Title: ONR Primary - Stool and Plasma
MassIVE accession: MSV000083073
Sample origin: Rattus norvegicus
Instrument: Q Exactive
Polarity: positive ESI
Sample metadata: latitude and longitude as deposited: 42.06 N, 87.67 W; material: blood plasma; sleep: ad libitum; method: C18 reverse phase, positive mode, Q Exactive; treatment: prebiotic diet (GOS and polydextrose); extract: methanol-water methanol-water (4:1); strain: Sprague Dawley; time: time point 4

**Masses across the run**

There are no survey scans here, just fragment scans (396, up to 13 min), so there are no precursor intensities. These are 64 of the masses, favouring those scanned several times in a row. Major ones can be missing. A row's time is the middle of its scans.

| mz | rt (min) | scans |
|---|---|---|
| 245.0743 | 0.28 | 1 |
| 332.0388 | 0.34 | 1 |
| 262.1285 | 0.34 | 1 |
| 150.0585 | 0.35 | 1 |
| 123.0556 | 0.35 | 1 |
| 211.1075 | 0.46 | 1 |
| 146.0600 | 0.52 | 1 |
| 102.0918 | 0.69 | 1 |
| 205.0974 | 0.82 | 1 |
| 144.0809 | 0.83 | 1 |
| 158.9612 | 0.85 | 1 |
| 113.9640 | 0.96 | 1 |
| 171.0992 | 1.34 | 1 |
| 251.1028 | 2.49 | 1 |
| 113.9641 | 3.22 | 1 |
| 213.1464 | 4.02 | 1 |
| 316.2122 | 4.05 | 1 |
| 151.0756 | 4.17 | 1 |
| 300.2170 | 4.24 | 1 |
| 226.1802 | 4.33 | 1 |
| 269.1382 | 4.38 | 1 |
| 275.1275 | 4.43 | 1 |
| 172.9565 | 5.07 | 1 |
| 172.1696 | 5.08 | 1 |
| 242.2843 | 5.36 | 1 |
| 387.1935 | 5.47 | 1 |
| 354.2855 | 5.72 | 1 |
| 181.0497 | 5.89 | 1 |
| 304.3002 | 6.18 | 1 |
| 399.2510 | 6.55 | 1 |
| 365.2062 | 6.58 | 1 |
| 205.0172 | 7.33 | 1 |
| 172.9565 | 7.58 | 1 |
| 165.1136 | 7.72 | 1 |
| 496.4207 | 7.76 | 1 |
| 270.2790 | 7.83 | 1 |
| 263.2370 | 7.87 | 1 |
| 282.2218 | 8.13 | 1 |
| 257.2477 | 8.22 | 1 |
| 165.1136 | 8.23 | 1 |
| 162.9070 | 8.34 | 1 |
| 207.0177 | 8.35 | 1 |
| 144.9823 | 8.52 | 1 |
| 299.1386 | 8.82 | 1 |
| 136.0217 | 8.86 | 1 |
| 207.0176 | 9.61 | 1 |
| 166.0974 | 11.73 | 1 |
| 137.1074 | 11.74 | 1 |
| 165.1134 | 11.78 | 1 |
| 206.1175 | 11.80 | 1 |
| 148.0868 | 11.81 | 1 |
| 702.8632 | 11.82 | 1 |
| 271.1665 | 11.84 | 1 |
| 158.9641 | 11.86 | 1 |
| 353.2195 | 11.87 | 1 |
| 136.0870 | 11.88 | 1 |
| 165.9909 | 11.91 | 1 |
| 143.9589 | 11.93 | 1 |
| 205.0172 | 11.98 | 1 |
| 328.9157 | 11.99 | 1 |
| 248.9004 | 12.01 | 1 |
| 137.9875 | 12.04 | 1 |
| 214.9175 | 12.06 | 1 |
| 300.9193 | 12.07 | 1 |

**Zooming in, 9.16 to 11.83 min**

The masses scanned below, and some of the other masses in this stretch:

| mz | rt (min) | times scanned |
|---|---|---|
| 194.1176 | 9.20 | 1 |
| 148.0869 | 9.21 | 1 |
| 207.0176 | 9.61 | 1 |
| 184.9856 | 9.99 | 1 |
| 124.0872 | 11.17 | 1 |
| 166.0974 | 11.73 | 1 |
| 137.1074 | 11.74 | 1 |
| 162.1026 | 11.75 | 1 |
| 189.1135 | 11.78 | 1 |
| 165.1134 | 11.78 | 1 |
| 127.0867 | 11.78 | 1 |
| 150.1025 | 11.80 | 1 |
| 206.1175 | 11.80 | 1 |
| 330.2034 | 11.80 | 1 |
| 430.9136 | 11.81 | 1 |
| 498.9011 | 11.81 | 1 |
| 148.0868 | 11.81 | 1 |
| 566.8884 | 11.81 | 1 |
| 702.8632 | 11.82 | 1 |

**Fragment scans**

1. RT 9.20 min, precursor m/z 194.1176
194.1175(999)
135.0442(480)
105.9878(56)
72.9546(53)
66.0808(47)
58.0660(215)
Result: Ion C11H16NO2+, likely [M+H]+ of C11H15NO2; structure open.
Candidates for C11H15NO2 [M+H]+, with the chance of each:
  1,3-Benzodioxolylbutanamine, CCC(N)Cc1ccc2c(c1)OCO2 (29%)
  3-[[ethyl(methyl)amino]methyl]benzoic acid, CCN(C)Cc1cccc(C(=O)O)c1 (3%)
  other (68%)
Peak formulas, by exact mass:
  194.1175 = C11H16NO2+ precursor
  135.0442 = C8H7O2+ (loss of C3H9N)
  58.0660 = C3H8N+

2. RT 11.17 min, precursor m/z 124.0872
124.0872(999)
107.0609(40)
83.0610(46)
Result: Ion formula C6H10N3+; adduct and structure open.
Peak formulas, by exact mass:
  124.0872 = C6H10N3+ precursor
  107.0609 = C6H7N2+ (loss of NH3)
  83.0610 = C4H7N2+ (loss of C2H3N)

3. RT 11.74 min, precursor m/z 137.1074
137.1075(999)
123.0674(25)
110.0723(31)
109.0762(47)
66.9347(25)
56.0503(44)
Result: Ion C8H13N2+, likely [M+H]+ of C8H12N2; structure open.
Candidates, with the chance of each:
  2-ethyl-3,5-dimethylpyrazine, CCc1ncc(C)nc1C as [M+H]+ (31%)
  5-ethyl-1,2-dimethylpyrimidin-1-ium, CCc1cnc(C)[n+](C)c1 as [M]+ (3%)
  other (66%)
Peak formulas, by exact mass:
  137.1075 = C8H13N2+ precursor
  109.0762 = C6H9N2+ (loss of C2H4)
  56.0503 = C3H6N+ (loss of C5H7N)

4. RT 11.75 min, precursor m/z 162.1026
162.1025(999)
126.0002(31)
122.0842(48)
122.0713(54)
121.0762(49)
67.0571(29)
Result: Ion formula C9H12N3+; adduct and structure open.
Peak formulas, by exact mass:
  162.1025 = C9H12N3+ precursor
  122.0842 = C7H10N2+•
  122.0713 = C6H8N3+ (loss of C3H4)
  121.0762 = C7H9N2+ (loss of C2H3N)

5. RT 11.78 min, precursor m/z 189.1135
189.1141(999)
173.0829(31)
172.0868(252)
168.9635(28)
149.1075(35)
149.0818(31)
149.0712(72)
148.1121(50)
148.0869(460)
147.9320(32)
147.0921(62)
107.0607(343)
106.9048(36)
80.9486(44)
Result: Ion formula C10H13N4+; adduct and structure open.
Peak formulas, by exact mass:
  189.1141 = C10H13N4+ precursor
  173.0829 = C9H9N4+ (loss of CH4)
  172.0868 = C10H10N3+ (loss of NH3)
  149.1075 = C9H13N2+ (loss of CN2)
  149.0818 = C7H9N4+ (loss of C3H4)
  148.0869 = C8H10N3+ (loss of C2H3N)
  147.0921 = C9H11N2+ (loss of CH2N2)
  107.0607 = C6H7N2+ (loss of C4H6N2)

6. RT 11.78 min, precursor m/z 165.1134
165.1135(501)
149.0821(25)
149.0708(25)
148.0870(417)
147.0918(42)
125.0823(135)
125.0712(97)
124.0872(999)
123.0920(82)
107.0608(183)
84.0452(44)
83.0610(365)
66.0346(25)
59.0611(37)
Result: Ion formula C8H13N4+; adduct and structure open.
Peak formulas, by exact mass:
  165.1135 = C8H13N4+ precursor
  148.0870 = C8H10N3+ (loss of NH3)
  125.0823 = C5H9N4+ (loss of C3H4)
  124.0872 = C6H10N3+ (loss of C2H3N)
  123.0920 = C7H11N2+ (loss of CH2N2)
  107.0608 = C6H7N2+ (loss of C2H6N2)
  83.0610 = C4H7N2+ (loss of C4H6N2)

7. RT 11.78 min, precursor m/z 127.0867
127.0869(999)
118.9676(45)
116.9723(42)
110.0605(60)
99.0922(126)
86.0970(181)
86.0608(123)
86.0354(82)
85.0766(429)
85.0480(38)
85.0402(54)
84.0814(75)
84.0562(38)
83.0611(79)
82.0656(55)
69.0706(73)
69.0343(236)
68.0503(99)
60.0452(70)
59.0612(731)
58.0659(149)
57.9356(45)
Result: Ion C6H11N2O+, likely [M+H]+ of C6H10N2O; structure open.
Candidates for C6H10N2O [M+H]+, with the chance of each:
  2,4-dimethyl-4,5-dihydro-1H-pyrimidin-6-one, CC1=NC(C)CC(=O)N1 (45%)
  2-methyl-1,4,5,6-tetrahydro-1,3-diazepin-7-one, CC1=NCCCC(=O)N1 (6%)
  other (49%)
Peak formulas, by exact mass:
  127.0869 = C6H11N2O+ precursor
  110.0605 = C6H8NO+ (loss of NH3)
  99.0922 = C5H11N2+ (loss of CO)
  86.0608 = C4H8NO+ (loss of C2H3N)
  85.0766 = C4H9N2+ (loss of C2H2O)
  85.0402 = C3H5N2O+ (loss of C3H6)
  84.0814 = C5H10N+ (loss of HNCO)
  83.0611 = C4H7N2+ (loss of C2H4O)
  82.0656 = C5H8N+ (loss of CH3NO)
  69.0706 = C5H9+ (loss of CH2N2O)
  69.0343 = C4H5O+ (loss of C2H6N2)
  68.0503 = C4H6N+ (loss of C2H5NO)
  60.0452 = C2H6NO+ (loss of C4H5N)
  59.0612 = C2H7N2+ (loss of C4H4O)
  58.0659 = C3H8N+ (loss of C3H3NO)

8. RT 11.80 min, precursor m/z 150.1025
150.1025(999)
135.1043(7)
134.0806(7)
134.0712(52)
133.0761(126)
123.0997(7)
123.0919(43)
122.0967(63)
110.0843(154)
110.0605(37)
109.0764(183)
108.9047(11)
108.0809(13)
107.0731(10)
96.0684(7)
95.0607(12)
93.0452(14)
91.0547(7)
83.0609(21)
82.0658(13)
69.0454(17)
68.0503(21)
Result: Ion formula C8H12N3+; adduct and structure open.
Peak formulas, by exact mass:
  150.1025 = C8H12N3+ precursor
  134.0712 = C7H8N3+ (loss of CH4)
  133.0761 = C8H9N2+ (loss of NH3)
  123.0919 = C7H11N2+ (loss of HCN)
  109.0764 = C6H9N2+ (loss of C2H3N)
  108.0809 = C7H10N+ (loss of CH2N2)
  95.0607 = C5H7N2+ (loss of C3H5N)
  93.0452 = C5H5N2+ (loss of C3H7N)
  83.0609 = C4H7N2+ (loss of C4H5N)
  82.0658 = C5H8N+ (loss of C3H4N2)
  69.0454 = C3H5N2+ (loss of C5H7N)
  68.0503 = C4H6N+ (loss of C4H6N2)

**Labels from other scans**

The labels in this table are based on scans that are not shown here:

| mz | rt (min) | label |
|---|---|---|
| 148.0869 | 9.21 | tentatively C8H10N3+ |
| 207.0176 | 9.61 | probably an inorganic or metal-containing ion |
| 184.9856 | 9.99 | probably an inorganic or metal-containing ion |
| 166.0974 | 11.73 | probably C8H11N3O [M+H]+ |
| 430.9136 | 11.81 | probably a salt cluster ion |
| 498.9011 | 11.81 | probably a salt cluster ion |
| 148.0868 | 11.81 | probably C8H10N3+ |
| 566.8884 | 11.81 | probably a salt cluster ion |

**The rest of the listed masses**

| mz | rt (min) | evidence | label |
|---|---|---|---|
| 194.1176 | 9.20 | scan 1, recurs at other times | probably C11H15NO2 [M+H]+ (perhaps background, or a peak's tail) |
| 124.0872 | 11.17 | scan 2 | C6H10N3+ |
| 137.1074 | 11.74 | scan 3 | probably C8H12N2 [M+H]+ |
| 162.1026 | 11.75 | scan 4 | C9H12N3+ |
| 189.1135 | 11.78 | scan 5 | C10H13N4+ |
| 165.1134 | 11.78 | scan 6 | C8H13N4+ |
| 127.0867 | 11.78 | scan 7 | probably C6H10N2O [M+H]+ |
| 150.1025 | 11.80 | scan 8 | C8H12N3+ |
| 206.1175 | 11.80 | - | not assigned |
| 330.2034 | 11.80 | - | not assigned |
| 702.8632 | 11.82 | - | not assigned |